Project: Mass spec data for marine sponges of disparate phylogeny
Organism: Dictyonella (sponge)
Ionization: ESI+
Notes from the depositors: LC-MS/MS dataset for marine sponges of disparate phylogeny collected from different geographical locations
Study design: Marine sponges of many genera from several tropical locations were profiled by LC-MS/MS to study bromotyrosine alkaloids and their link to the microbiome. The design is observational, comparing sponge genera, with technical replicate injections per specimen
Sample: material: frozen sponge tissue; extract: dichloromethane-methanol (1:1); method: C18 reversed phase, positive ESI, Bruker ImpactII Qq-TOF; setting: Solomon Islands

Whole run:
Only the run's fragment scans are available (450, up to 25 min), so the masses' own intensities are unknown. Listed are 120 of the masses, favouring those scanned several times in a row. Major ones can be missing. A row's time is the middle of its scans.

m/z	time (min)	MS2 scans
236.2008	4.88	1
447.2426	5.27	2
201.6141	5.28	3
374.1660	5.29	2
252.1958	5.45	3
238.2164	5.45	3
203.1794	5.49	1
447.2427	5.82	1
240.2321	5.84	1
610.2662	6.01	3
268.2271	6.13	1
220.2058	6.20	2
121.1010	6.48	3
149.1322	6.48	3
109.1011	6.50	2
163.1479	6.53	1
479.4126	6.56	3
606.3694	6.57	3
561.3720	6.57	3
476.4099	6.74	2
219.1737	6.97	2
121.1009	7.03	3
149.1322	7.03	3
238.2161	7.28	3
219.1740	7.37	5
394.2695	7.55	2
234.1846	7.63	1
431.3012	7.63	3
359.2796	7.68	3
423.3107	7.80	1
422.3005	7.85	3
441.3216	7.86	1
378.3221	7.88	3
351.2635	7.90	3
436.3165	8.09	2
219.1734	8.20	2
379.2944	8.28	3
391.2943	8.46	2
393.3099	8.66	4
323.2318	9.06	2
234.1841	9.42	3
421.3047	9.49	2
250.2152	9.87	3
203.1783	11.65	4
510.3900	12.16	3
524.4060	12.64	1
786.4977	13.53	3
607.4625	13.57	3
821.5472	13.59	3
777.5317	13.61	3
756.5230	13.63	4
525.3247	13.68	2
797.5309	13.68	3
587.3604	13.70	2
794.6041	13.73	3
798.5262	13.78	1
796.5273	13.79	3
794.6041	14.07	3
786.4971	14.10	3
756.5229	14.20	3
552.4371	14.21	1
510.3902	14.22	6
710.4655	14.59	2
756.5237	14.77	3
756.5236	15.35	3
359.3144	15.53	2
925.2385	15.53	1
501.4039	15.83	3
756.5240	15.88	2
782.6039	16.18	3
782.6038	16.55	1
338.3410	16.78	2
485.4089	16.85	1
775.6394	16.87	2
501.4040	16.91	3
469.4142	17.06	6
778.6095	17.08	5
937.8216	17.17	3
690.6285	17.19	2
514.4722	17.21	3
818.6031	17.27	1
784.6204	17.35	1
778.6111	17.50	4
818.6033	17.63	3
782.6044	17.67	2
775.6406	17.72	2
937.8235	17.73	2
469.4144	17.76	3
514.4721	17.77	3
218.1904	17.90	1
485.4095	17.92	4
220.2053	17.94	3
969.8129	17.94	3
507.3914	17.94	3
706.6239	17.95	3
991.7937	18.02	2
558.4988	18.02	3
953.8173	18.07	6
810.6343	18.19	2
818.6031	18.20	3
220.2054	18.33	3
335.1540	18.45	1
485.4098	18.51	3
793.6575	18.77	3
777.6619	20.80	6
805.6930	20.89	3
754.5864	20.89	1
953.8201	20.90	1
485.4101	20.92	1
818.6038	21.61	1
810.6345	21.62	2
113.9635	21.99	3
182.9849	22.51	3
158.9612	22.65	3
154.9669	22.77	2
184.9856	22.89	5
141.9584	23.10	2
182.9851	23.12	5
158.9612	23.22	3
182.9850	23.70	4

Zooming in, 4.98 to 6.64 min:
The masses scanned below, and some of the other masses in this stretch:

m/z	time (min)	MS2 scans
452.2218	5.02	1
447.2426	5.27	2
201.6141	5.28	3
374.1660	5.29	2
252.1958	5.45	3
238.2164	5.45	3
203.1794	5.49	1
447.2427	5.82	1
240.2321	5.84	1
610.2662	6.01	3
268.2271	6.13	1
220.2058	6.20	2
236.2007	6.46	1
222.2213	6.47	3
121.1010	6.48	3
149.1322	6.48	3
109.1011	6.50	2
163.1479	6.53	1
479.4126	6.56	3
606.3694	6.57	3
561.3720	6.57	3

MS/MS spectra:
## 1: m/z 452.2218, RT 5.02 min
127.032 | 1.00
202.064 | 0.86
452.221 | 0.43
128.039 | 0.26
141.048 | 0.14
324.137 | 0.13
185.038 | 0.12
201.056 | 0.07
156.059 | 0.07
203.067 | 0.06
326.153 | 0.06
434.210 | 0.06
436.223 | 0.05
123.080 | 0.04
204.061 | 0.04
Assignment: Tentative formulas, best first: C22H34N3O5S+, score 0.11.

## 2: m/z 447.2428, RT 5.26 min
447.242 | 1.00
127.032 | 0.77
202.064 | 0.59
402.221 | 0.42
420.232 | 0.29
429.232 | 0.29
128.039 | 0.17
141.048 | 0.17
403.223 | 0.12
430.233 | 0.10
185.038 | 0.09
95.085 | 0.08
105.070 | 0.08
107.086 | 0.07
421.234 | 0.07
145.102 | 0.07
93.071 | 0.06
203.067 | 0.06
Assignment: Precursor loses H2O to 429.232, HCN to 420.232, CH3NO to 402.221. Fragments with one fitting formula: 145.102 C11H13+, 107.086 C8H11+, 105.070 C8H9+, 95.085 C7H11+, 93.071 C7H9+.

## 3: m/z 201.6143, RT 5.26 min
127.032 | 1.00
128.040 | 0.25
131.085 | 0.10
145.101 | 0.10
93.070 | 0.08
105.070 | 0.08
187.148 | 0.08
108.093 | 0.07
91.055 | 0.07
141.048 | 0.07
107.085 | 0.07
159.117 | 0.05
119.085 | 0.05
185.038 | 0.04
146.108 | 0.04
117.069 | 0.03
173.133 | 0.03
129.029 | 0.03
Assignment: No annotation.

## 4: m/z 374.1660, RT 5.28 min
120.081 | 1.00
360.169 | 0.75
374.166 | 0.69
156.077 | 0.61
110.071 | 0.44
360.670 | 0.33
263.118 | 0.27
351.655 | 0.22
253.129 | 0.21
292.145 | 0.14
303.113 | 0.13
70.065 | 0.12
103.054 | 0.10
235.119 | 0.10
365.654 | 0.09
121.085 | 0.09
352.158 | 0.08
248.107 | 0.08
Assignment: Fragments with one fitting formula: 120.081 C8H10N+, 103.054 C8H7+, 70.065 C4H8N+. Often a marker: 120.081 (phenylalanine immonium); isomers are possible.

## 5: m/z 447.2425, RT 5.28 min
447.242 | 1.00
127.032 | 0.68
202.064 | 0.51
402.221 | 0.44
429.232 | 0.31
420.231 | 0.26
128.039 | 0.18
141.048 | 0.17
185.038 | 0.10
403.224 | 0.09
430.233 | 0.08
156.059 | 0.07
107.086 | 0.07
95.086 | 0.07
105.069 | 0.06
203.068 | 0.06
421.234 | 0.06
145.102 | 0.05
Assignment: Precursor loses H2O to 429.232, HCN to 420.231, CH3NO to 402.221. Fragments with one fitting formula: 145.102 C11H13+, 107.086 C8H11+, 105.069 C8H9+, 95.086 C7H11+. Tentative formulas, best first: C23H35N4O3S+, score 0.09.

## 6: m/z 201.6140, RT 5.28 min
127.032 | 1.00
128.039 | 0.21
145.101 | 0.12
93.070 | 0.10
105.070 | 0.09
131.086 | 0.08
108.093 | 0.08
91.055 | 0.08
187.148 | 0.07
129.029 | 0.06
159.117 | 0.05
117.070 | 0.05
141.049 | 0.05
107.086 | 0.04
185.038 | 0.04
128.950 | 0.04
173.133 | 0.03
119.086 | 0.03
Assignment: No confident match or formula.

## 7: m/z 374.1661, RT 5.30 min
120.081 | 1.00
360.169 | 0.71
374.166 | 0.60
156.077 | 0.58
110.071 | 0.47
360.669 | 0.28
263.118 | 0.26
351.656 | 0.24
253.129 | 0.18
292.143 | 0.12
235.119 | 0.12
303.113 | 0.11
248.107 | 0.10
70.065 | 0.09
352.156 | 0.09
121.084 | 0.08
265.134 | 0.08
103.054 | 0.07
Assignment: Fragments with one fitting formula: 120.081 C8H10N+, 103.054 C8H7+, 70.065 C4H8N+. Often a marker: 120.081 (phenylalanine immonium); isomers are possible.

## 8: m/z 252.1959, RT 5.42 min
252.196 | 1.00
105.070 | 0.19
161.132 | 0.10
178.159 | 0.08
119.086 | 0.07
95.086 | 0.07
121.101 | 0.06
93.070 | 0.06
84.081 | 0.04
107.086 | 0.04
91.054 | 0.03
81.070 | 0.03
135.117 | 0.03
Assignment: The ion is C15H26NO2+.
Annotated peaks:
  252.196 C15H26NO2+ (precursor)
  178.159 C12H20N+ (loss of C3H6O2)
  161.132 C12H17+ (loss of C3H9NO2)
  135.117 C10H15+ (loss of C5H11NO2)
  119.086 C9H11+ (loss of C6H15NO2)
  107.086 C8H11+ (loss of C7H15NO2)
  105.070 C8H9+ (loss of C7H17NO2)
  95.086 C7H11+ (loss of C8H15NO2)
  93.070 C7H9+ (loss of C8H17NO2)
  91.054 C7H7+ (loss of C8H19NO2)
  84.081 C5H10N+ (loss of C10H16O2)
  81.070 C6H9+ (loss of C9H17NO2)

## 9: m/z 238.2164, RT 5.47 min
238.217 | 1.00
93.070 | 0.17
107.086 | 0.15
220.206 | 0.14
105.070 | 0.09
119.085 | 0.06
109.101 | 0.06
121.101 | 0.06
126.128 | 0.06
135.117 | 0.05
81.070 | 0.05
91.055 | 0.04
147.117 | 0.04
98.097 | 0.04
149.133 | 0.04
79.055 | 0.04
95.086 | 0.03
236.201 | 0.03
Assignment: The ion is C15H28NO+.
Annotated peaks:
  238.217 C15H28NO+ (precursor)
  220.206 C15H26N+ (loss of H2O)
  149.133 C11H17+ (loss of C4H11NO)
  135.117 C10H15+ (loss of C5H13NO)
  126.128 C8H16N+ (loss of C7H12O)
  119.085 C9H11+
  109.101 C8H13+ (loss of C7H15NO)
  107.086 C8H11+ (loss of C7H17NO)
  105.070 C8H9+
  98.097 C6H12N+ (loss of C9H16O)
  95.086 C7H11+ (loss of C8H17NO)
  93.070 C7H9+ (loss of C8H19NO)
  91.055 C7H7+
  81.070 C6H9+ (loss of C9H19NO)
  79.055 C6H7+ (loss of C9H21NO)

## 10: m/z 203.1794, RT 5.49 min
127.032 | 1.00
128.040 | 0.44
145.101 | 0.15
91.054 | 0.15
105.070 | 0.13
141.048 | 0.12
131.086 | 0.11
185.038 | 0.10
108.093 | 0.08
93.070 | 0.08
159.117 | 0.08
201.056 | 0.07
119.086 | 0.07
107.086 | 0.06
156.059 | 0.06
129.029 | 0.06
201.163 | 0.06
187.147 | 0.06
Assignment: Ion formula probably C15H23+. Some main peaks are unassigned, so the spectrum may be mixed.

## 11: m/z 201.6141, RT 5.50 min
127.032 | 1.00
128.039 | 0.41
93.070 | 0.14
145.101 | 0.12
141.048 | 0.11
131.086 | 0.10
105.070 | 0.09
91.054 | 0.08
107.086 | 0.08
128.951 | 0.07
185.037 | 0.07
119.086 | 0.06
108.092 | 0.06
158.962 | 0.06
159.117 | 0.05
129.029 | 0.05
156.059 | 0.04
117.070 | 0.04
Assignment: Unassigned.

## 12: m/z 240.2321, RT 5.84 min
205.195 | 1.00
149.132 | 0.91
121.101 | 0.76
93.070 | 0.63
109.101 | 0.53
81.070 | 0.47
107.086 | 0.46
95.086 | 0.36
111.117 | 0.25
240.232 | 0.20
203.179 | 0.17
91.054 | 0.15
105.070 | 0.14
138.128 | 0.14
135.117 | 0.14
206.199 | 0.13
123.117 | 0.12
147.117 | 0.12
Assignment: C15H30NO+; most likely C15H26O as [M+NH4]+. No structure assigned.
Possible structures for C15H26O [M+NH4]+ (probability):
  0.27 Bisabolol, CC(C)=CCCC(C)(O)C1CC=C(C)CC1
  0.73 not listed
Annotated peaks:
  240.232 C15H30NO+ (precursor)
  205.195 C15H25+ (loss of H2O + NH3)
  123.117 C9H15+ (loss of C6H15NO)
  111.117 C8H15+ (loss of C7H15NO)
  109.101 C8H13+ (loss of C7H17NO)
  107.086 C8H11+
  105.070 C8H9+
  95.086 C7H11+ (loss of C8H19NO)
  93.070 C7H9+
  91.054 C7H7+
  81.070 C6H9+ (loss of C9H21NO)

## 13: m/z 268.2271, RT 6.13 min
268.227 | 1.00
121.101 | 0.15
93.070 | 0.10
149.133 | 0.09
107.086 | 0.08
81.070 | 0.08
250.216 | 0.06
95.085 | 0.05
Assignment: The ion is C16H30NO2+. Likely class: Prenol lipids.
Annotated peaks:
  268.227 C16H30NO2+ (precursor)
  250.216 C16H28NO+ (loss of H2O)
  149.133 C11H17+ (loss of C5H13NO2)
  107.086 C8H11+ (loss of C8H19NO2)
  95.085 C7H11+ (loss of C9H19NO2)
  93.070 C7H9+ (loss of C9H21NO2)
  81.070 C6H9+ (loss of C10H21NO2)

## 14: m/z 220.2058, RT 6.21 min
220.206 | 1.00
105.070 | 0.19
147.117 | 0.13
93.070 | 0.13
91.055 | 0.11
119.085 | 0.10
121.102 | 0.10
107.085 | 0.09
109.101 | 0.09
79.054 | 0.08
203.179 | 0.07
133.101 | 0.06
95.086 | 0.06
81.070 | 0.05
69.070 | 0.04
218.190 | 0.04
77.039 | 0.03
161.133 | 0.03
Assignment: The ion is C15H26N+.
Annotated peaks:
  220.206 C15H26N+ (precursor)
  203.179 C15H23+ (loss of NH3)
  147.117 C11H15+ (loss of C4H11N)
  133.101 C10H13+ (loss of C5H13N)
  119.085 C9H11+ (loss of C6H15N)
  109.101 C8H13+ (loss of C7H13N)
  107.085 C8H11+ (loss of C7H15N)
  105.070 C8H9+ (loss of C7H17N)
  95.086 C7H11+ (loss of C8H15N)
  93.070 C7H9+ (loss of C8H17N)
  91.055 C7H7+ (loss of C8H19N)
  81.070 C6H9+ (loss of C9H17N)
  79.054 C6H7+ (loss of C9H19N)
  77.039 C6H5+ (loss of C9H21N)
  69.070 C5H9+ (loss of C10H17N)

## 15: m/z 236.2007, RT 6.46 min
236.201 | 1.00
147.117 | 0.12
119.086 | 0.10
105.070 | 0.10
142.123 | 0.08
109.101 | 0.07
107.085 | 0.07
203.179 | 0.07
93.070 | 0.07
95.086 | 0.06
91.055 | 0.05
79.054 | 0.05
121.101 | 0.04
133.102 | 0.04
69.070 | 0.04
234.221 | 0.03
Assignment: C15H26NO+; most likely C15H25NO as [M+H]+. No structure assigned. Likely class: Prenol lipids.
Possible structures for C15H25NO [M+H]+ (probability):
  0.05 CC1C(=NO)CC2(C)CCCC(C)(C)C23CC13
  0.05 CC1(C)C2CCC3(C2)C1CC(=NO)CC3(C)C
  0.04 CC1=CC2C(C(C)C)CCC(C)C2(N=O)CC1
  0.03 CC1=CC2(CC1)C(C)CCC(C(C)C)C2N=O (in silico)
  0.83 not listed
Annotated peaks:
  236.201 C15H26NO+ (precursor)
  147.117 C11H15+ (loss of C4H11NO)
  142.123 C8H16NO+ (loss of C7H10)
  133.102 C10H13+ (loss of C5H13NO)
  119.086 C9H11+ (loss of C6H15NO)
  109.101 C8H13+ (loss of C7H13NO)
  107.085 C8H11+ (loss of C7H15NO)
  105.070 C8H9+ (loss of C7H17NO)
  95.086 C7H11+ (loss of C8H15NO)
  93.070 C7H9+ (loss of C8H17NO)
  91.055 C7H7+ (loss of C8H19NO)
  79.054 C6H7+ (loss of C9H19NO)
  69.070 C5H9+ (loss of C10H17NO)

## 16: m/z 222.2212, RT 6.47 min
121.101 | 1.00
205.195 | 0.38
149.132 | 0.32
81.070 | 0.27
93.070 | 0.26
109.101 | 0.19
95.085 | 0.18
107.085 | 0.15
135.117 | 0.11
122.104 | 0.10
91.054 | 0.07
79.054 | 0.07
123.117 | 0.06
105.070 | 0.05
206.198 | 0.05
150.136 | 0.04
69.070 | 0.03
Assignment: The ion is C15H28N+.
Annotated peaks:
  205.195 C15H25+ (loss of NH3)
  149.132 C11H17+ (loss of C4H11N)
  135.117 C10H15+ (loss of C5H13N)
  123.117 C9H15+ (loss of C6H13N)
  109.101 C8H13+ (loss of C7H15N)
  107.085 C8H11+ (loss of C7H17N)
  105.070 C8H9+
  95.085 C7H11+ (loss of C8H17N)
  93.070 C7H9+ (loss of C8H19N)
  91.054 C7H7+
  81.070 C6H9+ (loss of C9H19N)
  79.054 C6H7+ (loss of C9H21N)

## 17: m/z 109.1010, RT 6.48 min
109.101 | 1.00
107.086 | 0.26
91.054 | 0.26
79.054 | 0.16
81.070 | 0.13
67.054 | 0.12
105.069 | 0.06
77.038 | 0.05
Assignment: The ion is C8H13+.

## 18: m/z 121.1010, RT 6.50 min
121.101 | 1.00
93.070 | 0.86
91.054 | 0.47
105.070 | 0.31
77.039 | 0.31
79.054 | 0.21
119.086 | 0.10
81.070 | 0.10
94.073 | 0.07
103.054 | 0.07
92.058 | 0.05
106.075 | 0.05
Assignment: The ion is C9H13+.
Annotated peaks:
  105.070 C8H9+ (loss of CH4)
  93.070 C7H9+ (loss of C2H4)
  91.054 C7H7+ (loss of C2H6)
  81.070 C6H9+ (loss of C3H4)
  79.054 C6H7+ (loss of C3H6)
  77.039 C6H5+ (loss of C3H8)

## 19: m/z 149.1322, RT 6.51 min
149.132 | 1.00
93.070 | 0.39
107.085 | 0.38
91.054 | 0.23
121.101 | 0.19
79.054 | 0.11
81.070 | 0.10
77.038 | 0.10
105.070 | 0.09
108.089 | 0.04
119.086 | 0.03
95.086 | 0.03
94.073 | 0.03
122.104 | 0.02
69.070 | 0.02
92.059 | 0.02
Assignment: The ion is C11H17+.
Annotated peaks:
  149.132 C11H17+ (precursor)
  119.086 C9H11+ (loss of C2H6)
  107.085 C8H11+ (loss of C3H6)
  105.070 C8H9+ (loss of C3H8)
  95.086 C7H11+ (loss of C4H6)
  93.070 C7H9+ (loss of C4H8)
  91.054 C7H7+ (loss of C4H10)
  81.070 C6H9+ (loss of C5H8)
  79.054 C6H7+ (loss of C5H10)
  77.038 C6H5+ (loss of C5H12)
  69.070 C5H9+ (loss of C6H8)

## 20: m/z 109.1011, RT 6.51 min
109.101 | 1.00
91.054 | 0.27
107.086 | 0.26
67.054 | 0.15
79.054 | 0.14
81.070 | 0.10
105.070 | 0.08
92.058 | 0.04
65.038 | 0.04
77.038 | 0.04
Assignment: The ion is C8H13+.

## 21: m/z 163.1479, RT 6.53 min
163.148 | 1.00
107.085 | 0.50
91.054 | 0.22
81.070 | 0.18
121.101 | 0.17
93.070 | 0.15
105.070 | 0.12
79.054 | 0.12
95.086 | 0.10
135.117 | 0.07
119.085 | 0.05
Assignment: The ion is C12H19+.
Annotated peaks:
  163.148 C12H19+ (precursor)
  135.117 C10H15+ (loss of C2H4)
  119.085 C9H11+ (loss of C3H8)
  107.085 C8H11+ (loss of C4H8)
  105.070 C8H9+ (loss of C4H10)
  95.086 C7H11+ (loss of C5H8)
  93.070 C7H9+ (loss of C5H10)
  91.054 C7H7+ (loss of C5H12)
  81.070 C6H9+ (loss of C6H10)
  79.054 C6H7+ (loss of C6H12)

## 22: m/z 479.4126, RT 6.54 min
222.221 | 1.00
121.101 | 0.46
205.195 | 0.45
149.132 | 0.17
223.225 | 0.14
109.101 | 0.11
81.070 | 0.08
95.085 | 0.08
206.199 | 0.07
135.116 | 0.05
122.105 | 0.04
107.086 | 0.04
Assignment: Fragments with one fitting formula: 149.132 C11H17+, 135.116 C10H15+, 109.101 C8H13+, 95.085 C7H11+, 81.070 C6H9+.

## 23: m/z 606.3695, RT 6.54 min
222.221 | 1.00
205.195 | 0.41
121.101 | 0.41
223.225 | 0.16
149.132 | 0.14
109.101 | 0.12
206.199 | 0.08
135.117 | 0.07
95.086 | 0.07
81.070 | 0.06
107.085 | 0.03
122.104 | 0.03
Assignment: Fragments with one fitting formula: 149.132 C11H17+, 135.117 C10H15+, 109.101 C8H13+, 95.086 C7H11+, 81.070 C6H9+.

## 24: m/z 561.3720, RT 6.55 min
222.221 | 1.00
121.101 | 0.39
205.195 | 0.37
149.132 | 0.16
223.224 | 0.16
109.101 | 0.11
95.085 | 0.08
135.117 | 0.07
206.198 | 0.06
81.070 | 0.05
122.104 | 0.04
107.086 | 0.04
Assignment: Fragments with one fitting formula: 149.132 C11H17+, 135.117 C10H15+, 109.101 C8H13+, 95.085 C7H11+. Tentative formulas, best first: C28H53N2O9+, score 0.35.

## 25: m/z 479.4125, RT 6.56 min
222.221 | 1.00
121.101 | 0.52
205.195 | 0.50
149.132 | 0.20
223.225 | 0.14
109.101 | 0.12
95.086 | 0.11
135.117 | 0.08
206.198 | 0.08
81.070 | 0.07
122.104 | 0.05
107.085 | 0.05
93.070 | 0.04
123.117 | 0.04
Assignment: Fragments with one fitting formula: 149.132 C11H17+, 135.117 C10H15+, 109.101 C8H13+, 95.086 C7H11+, 81.070 C6H9+.

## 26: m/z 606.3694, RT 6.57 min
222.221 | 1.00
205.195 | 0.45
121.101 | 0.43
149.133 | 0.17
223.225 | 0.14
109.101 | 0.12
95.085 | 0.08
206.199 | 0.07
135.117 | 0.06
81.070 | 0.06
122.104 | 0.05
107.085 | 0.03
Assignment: Fragments with one fitting formula: 149.133 C11H17+, 135.117 C10H15+, 109.101 C8H13+, 95.085 C7H11+, 81.070 C6H9+.

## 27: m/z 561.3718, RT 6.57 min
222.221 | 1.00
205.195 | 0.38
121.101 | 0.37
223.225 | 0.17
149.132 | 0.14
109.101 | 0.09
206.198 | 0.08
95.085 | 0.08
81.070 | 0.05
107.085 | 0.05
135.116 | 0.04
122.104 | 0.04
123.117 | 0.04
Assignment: Fragments with one fitting formula: 149.132 C11H17+, 109.101 C8H13+, 95.085 C7H11+, 81.070 C6H9+.

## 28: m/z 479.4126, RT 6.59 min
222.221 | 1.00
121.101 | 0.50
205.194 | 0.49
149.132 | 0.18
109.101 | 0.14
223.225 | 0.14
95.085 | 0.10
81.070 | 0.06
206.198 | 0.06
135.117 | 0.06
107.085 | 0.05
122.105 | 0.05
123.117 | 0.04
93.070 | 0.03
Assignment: Fragments with one fitting formula: 149.132 C11H17+, 135.117 C10H15+, 109.101 C8H13+, 107.085 C8H11+, 95.085 C7H11+, 81.070 C6H9+.

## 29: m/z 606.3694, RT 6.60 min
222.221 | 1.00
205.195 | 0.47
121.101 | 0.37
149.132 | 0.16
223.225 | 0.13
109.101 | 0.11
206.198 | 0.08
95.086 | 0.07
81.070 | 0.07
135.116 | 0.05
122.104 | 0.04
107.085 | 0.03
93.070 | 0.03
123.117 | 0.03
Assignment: Fragments with one fitting formula: 149.132 C11H17+, 135.116 C10H15+, 109.101 C8H13+, 95.086 C7H11+, 81.070 C6H9+.

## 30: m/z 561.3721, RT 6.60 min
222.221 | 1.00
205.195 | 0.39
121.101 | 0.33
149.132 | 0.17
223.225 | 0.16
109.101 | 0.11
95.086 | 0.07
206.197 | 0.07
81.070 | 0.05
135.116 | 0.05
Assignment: Fragments with one fitting formula: 149.132 C11H17+, 109.101 C8H13+, 95.086 C7H11+, 81.070 C6H9+. Tentative formulas, best first: C28H53N2O9+, score 0.26.

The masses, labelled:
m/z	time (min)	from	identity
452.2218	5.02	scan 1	not assigned
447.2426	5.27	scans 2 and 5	not assigned
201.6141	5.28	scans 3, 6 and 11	not assigned
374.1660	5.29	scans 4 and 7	not assigned
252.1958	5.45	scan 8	C15H26NO2+
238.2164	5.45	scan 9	C15H28NO+
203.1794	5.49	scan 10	tentatively C15H23+ (the spectrum may be mixed)
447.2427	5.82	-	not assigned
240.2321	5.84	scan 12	probably C15H26O [M+NH4]+
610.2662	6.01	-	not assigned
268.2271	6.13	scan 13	C16H30NO2+
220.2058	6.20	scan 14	C15H26N+
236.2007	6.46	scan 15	probably C15H25NO [M+H]+
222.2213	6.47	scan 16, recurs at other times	C15H28N+ (perhaps background, or a peak's tail)
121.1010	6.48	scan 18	C9H13+
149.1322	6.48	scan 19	C11H17+
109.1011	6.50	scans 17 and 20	probably C8H13+
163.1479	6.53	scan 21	C12H19+
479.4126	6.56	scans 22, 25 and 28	not assigned
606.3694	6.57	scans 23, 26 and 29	not assigned
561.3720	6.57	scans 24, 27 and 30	not assigned